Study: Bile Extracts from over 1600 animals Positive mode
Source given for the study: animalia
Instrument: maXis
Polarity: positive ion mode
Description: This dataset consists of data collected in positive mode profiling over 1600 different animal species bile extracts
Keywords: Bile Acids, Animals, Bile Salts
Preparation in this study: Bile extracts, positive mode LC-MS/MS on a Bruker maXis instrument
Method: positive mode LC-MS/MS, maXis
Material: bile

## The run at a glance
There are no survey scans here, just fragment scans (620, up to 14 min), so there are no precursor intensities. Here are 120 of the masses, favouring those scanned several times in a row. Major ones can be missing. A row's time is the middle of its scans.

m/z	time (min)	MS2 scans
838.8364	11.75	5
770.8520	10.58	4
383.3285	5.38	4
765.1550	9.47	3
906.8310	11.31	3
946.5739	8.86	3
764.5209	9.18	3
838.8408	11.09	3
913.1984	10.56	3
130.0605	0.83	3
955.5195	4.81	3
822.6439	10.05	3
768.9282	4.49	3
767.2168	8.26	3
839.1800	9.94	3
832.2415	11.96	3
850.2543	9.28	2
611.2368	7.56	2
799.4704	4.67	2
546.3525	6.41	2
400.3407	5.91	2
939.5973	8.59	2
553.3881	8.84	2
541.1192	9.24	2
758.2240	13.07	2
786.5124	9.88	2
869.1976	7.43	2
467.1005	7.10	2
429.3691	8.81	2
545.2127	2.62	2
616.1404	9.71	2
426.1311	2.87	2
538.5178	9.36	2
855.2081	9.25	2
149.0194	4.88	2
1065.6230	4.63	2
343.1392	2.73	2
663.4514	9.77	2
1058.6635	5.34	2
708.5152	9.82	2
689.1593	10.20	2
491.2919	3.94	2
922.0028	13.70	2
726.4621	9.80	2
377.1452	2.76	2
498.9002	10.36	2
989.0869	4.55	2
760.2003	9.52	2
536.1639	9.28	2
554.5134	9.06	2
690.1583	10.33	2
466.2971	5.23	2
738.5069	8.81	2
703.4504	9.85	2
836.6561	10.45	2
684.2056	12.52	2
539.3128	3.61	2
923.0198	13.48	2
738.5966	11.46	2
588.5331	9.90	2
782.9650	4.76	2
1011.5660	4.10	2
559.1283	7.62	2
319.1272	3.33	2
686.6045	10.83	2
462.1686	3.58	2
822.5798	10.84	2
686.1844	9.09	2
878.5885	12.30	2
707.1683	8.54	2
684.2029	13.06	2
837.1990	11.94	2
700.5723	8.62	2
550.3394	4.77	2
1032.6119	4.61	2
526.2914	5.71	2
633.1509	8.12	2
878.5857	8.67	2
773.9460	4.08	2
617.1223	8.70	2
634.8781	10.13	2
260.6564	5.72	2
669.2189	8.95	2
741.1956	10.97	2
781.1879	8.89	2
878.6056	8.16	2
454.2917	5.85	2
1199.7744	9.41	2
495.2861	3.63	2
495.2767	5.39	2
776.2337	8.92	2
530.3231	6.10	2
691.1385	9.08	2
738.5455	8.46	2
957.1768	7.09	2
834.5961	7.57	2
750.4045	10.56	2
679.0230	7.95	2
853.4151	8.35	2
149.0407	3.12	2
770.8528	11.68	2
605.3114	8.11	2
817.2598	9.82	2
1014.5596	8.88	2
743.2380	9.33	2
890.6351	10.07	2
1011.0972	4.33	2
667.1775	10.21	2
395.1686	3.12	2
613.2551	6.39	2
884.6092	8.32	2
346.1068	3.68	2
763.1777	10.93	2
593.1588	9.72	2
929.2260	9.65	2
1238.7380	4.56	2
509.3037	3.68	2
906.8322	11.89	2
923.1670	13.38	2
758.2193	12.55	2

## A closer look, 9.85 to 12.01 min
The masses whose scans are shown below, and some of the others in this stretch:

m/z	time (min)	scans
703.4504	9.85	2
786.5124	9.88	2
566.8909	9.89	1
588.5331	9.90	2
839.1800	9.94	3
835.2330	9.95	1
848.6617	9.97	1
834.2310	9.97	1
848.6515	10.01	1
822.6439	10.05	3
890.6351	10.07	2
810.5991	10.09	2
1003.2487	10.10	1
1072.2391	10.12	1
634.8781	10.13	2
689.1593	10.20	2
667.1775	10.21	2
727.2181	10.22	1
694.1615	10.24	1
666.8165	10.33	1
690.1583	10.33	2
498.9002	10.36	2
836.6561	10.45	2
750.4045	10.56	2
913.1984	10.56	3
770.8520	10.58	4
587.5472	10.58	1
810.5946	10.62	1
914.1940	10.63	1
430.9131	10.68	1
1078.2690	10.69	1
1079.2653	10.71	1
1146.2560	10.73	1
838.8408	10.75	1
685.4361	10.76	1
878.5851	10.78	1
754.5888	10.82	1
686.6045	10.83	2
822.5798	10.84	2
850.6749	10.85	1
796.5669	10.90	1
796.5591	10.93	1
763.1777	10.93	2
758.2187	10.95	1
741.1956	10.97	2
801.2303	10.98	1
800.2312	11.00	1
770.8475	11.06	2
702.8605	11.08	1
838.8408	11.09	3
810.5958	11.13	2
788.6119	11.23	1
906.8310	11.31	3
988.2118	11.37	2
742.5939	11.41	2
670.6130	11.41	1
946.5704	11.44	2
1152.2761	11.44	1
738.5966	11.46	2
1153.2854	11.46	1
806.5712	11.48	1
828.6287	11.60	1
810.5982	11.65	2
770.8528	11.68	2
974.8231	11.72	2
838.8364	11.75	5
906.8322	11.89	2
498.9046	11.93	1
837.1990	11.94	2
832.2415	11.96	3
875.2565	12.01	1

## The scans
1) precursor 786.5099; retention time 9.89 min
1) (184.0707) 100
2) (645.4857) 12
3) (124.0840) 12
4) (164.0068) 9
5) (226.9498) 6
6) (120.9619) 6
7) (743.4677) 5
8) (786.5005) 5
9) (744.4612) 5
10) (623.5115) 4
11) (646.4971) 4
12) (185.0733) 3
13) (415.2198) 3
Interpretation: Tentative composition C43H74NNaO8P+. A better scan would help confirm this. Estimated probability 0.86.

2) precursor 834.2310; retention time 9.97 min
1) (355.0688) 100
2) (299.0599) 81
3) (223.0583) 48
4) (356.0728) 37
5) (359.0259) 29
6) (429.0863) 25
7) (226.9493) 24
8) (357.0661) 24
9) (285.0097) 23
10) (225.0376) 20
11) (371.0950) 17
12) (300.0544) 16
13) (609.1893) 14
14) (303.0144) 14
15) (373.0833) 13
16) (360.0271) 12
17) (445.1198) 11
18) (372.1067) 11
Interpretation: Likely siloxane background ion. Estimated probability 0.95.

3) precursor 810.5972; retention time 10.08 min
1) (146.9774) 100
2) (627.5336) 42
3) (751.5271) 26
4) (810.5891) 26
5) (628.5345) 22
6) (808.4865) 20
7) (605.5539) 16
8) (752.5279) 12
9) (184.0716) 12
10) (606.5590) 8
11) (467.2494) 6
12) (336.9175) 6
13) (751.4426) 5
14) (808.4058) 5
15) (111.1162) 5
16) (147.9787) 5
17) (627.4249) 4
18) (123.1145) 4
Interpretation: Assigned product ions: 751.5271 C41H77NaO8P+, 605.5539 C39H73O4+, 467.2494 C23H41NaO6P+, 111.1162 C8H15+. The ion is C44H86NNaO8P+. Estimated probability 0.94.

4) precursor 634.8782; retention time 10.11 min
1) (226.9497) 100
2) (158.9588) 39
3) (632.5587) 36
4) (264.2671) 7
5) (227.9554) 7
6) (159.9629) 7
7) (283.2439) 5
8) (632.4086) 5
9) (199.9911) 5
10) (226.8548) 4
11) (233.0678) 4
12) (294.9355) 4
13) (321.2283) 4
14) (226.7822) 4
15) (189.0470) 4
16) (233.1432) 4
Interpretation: Likely salt cluster ion. A better scan would help confirm this. Estimated probability 0.78.

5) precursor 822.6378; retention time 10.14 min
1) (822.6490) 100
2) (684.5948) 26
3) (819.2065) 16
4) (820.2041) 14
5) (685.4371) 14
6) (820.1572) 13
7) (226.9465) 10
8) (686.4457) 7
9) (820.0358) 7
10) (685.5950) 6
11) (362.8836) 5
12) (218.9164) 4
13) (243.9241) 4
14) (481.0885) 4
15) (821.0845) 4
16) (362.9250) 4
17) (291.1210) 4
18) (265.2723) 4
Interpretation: Tentative composition C46H89NNaO9+. A better scan would help confirm this.

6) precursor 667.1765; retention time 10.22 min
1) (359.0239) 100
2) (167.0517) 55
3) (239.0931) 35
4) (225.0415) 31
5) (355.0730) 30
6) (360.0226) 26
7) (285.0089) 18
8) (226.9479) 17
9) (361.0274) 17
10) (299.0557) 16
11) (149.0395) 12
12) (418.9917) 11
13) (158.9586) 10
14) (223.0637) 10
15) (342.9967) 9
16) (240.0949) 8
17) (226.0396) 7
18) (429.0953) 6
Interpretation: Likely siloxane background ion. Estimated probability 0.95.

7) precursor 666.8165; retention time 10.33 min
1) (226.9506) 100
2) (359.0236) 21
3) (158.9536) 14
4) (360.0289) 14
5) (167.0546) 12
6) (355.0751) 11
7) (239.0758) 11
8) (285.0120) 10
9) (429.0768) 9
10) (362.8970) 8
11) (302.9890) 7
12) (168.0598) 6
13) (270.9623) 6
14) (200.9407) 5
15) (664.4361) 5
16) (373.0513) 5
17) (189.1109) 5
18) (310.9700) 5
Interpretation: Likely inorganic or metal-containing ion. A better scan would help confirm this. Estimated probability 0.78.

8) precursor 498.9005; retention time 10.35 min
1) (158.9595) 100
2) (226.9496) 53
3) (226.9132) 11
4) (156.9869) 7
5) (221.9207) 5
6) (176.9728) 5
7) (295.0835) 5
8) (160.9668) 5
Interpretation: Likely salt cluster ion. Estimated probability 0.80.

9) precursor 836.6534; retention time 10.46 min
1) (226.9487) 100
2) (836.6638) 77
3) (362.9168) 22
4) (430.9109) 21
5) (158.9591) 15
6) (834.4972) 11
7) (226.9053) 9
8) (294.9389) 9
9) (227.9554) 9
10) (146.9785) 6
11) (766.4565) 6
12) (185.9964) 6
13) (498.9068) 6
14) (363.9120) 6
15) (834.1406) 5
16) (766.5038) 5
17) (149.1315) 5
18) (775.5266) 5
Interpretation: Tentative composition C49H91NO7P+. A better scan would help confirm this. Some main peaks are unassigned, so the spectrum may be mixed.

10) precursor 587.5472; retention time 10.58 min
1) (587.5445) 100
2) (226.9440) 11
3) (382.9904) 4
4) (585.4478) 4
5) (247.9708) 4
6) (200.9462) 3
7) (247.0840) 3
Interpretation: Likely inorganic or metal-containing ion. A better scan would help confirm this. Estimated probability 0.78.

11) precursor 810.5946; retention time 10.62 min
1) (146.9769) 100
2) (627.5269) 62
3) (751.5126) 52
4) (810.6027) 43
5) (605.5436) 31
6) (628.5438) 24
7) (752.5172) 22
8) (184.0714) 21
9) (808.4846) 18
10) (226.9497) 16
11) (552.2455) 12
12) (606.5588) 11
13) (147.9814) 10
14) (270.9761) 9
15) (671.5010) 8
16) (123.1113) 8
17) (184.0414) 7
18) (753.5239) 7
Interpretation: Peaks explained: 671.5010 C38H72O7P+, 184.0714 C5H15NO4P+. Tentative composition C46H85NO8P+.

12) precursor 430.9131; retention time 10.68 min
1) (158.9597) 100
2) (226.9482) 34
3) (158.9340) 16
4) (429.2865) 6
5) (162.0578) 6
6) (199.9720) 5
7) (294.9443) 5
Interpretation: Likely salt cluster ion. Estimated probability 0.80.

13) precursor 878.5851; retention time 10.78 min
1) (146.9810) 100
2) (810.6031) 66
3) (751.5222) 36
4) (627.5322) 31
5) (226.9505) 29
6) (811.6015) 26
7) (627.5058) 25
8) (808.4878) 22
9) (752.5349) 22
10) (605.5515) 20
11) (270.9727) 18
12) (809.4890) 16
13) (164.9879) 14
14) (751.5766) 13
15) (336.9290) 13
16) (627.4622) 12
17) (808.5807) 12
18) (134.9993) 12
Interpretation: Tentative composition C47H86NNaO10P+. Another ion of the same compound would help confirm this. Estimated probability 0.83.

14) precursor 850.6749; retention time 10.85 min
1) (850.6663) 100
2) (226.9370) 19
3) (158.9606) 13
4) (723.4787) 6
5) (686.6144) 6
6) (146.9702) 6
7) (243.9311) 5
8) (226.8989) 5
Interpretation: Tentative composition C48H93NNaO9+. Another ion of the same compound would help confirm this.

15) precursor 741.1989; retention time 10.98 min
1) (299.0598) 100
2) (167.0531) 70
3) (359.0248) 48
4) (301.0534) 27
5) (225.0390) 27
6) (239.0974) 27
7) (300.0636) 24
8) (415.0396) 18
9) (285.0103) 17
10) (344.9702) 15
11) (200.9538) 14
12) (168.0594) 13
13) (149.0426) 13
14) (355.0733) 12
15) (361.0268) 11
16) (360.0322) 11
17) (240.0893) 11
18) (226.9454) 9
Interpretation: Likely siloxane background ion. Estimated probability 0.95.

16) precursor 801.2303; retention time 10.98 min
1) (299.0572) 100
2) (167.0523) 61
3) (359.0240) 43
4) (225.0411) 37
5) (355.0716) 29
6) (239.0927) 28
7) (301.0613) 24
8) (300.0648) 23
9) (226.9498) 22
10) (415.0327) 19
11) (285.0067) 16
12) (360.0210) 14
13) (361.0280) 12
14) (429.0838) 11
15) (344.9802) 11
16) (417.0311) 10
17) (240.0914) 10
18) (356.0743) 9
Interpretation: Likely siloxane background ion. Estimated probability 0.95.

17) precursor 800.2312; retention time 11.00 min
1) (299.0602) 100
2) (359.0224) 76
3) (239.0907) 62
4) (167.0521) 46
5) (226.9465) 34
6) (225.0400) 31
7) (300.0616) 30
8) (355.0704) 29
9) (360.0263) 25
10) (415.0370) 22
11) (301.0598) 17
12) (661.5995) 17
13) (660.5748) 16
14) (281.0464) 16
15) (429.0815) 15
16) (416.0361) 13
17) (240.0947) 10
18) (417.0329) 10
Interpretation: Likely siloxane background ion. Estimated probability 0.95.

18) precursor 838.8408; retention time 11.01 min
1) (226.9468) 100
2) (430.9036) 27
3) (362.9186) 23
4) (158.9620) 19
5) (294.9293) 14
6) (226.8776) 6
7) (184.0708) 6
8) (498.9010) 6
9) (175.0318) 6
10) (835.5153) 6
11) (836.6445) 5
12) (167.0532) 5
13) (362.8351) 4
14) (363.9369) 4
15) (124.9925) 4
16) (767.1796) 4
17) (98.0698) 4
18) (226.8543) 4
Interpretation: Likely salt cluster ion. A better scan would help confirm this. Estimated probability 0.88.

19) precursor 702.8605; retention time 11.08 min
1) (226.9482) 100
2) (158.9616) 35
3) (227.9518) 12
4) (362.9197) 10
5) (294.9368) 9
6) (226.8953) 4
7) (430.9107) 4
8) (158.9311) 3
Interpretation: Likely salt cluster ion. A better scan would help confirm this. Estimated probability 0.80.

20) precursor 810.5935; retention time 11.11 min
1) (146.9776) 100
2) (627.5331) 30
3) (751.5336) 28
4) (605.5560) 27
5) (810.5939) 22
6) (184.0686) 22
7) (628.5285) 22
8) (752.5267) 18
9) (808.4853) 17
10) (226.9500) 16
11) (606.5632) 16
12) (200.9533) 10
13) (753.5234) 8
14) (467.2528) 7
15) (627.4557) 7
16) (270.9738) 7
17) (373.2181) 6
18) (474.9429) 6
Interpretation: Fragment formulas: 628.5285 C38H71NNaO4+, 467.2528 C23H41NaO6P+. The ion is C44H86NNaO8P+.

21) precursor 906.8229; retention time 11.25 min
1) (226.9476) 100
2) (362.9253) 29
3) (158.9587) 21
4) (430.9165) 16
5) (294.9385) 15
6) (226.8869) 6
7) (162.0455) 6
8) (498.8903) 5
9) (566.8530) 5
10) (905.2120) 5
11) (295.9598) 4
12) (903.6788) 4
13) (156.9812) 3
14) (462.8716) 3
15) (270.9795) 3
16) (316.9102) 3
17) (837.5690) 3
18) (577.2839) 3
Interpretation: Likely salt cluster ion. A better scan would help confirm this. Estimated probability 0.79.

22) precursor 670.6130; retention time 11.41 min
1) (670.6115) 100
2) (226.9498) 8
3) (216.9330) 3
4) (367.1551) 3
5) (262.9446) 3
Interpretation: Likely inorganic or metal-containing ion. A better scan would help confirm this. Estimated probability 0.78.

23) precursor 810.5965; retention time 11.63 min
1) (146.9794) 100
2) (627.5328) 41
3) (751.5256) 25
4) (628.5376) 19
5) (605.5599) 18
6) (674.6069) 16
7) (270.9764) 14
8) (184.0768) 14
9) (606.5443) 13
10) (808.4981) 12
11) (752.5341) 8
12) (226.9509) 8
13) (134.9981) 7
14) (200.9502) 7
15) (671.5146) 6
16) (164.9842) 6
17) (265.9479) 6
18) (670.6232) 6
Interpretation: Assigned product ions: 751.5256 C41H77NaO8P+, 670.6232 C41H85NO3P+, 184.0768 C12H10NO+. Tentative composition C44H86NNaO8P+. Estimated probability 0.67.

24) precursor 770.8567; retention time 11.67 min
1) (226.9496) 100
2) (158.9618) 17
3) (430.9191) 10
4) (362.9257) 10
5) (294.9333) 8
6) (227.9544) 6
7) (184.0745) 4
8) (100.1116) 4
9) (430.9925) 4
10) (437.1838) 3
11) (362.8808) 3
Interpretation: Likely salt cluster ion. Estimated probability 0.90.

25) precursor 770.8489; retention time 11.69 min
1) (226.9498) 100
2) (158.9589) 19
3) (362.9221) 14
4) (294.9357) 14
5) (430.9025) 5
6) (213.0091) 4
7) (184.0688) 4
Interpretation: Likely salt cluster ion. Estimated probability 0.90.

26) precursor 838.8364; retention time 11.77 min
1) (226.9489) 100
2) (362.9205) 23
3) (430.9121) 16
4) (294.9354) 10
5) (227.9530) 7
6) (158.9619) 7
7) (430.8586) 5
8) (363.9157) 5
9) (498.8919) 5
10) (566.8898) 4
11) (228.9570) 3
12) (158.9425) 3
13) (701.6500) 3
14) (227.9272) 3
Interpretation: Likely salt cluster ion. Estimated probability 0.89.

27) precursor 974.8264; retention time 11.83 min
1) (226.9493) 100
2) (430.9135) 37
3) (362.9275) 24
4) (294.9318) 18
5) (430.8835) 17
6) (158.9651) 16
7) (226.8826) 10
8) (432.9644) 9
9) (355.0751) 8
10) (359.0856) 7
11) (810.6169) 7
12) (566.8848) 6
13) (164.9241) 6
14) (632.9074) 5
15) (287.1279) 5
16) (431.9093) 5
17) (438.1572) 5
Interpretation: Reads as salt cluster ion (C14H14O28Na15+). Estimated probability 0.67.

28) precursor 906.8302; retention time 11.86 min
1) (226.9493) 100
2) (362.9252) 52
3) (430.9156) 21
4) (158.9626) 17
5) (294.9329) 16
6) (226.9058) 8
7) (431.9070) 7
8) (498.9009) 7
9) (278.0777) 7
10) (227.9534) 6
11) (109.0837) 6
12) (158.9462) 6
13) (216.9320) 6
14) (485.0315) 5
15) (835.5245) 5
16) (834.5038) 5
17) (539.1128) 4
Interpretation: Likely salt cluster ion. Estimated probability 0.90.

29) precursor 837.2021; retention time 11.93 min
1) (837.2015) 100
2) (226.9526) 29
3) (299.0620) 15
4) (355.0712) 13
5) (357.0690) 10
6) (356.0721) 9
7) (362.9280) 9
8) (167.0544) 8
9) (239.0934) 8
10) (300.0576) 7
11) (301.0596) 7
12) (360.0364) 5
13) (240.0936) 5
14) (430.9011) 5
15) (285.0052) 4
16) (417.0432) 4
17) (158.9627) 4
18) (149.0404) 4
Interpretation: Likely siloxane background ion. A better scan would help confirm this. Estimated probability 0.93.

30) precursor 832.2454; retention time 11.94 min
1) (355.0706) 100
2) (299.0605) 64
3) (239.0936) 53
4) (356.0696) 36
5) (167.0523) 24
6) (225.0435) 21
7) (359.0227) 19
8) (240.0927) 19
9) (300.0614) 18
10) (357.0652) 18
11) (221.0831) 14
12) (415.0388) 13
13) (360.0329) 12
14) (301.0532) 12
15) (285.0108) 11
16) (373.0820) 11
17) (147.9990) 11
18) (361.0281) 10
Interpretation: Likely siloxane background ion. Estimated probability 0.95.

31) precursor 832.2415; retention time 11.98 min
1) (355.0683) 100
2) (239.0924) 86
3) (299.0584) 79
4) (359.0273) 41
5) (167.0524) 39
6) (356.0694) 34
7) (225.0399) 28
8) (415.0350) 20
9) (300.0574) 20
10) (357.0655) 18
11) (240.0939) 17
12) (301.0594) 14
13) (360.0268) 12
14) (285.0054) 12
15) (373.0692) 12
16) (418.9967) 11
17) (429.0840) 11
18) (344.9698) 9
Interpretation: Likely siloxane background ion. Estimated probability 0.95.

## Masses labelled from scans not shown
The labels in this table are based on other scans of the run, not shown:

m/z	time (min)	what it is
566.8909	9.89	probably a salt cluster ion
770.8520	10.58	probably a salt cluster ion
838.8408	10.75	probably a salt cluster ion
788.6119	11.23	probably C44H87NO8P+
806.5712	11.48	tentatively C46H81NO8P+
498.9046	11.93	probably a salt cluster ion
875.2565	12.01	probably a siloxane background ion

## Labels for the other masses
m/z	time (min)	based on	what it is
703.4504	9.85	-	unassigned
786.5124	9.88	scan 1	tentatively C43H74NNaO8P+
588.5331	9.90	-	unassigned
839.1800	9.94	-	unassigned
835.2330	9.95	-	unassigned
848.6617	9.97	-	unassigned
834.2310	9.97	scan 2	probably a siloxane background ion
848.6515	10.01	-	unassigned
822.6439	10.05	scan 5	tentatively C46H89NNaO9+
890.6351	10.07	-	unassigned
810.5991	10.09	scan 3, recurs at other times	C44H86NNaO8P+ (perhaps background, or a peak's tail)
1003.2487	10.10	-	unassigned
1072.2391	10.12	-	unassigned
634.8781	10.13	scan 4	probably a salt cluster ion
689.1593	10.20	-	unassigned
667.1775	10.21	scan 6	probably a siloxane background ion
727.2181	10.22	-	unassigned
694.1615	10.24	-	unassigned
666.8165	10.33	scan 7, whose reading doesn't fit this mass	unassigned
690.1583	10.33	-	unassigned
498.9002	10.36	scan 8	probably a salt cluster ion
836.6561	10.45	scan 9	tentatively C49H91NO7P+ (the spectrum may be mixed)
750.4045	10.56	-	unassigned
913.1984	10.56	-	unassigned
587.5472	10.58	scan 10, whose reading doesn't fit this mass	unassigned
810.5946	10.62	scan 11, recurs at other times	tentatively C46H85NO8P+ (perhaps background, or a peak's tail)
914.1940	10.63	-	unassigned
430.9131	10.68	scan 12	probably a salt cluster ion
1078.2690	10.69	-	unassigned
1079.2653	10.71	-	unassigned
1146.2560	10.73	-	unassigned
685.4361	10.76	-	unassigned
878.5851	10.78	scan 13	tentatively C47H86NNaO10P+
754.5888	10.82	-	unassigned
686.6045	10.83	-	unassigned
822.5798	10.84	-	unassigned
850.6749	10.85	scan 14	tentatively C48H93NNaO9+
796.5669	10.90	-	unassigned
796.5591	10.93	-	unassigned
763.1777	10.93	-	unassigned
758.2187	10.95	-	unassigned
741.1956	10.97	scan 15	probably a siloxane background ion
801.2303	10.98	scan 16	probably a siloxane background ion
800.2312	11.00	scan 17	probably a siloxane background ion
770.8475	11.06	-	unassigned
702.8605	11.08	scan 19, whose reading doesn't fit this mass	unassigned
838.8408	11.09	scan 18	probably a salt cluster ion
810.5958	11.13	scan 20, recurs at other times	probably C44H86NNaO8P+ (perhaps background, or a peak's tail)
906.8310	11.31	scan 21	probably a salt cluster ion
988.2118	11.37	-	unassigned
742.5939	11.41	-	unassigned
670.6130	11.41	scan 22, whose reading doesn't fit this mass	unassigned
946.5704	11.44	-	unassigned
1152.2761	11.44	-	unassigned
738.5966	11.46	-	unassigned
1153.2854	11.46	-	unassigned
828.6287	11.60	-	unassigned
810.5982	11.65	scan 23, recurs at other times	tentatively C44H86NNaO8P+ (perhaps background, or a peak's tail)
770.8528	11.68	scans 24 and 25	probably a salt cluster ion
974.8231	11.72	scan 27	probably a salt cluster ion
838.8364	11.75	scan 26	probably a salt cluster ion
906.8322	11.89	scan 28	probably a salt cluster ion
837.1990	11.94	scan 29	probably a siloxane background ion
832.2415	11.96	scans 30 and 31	probably a siloxane background ion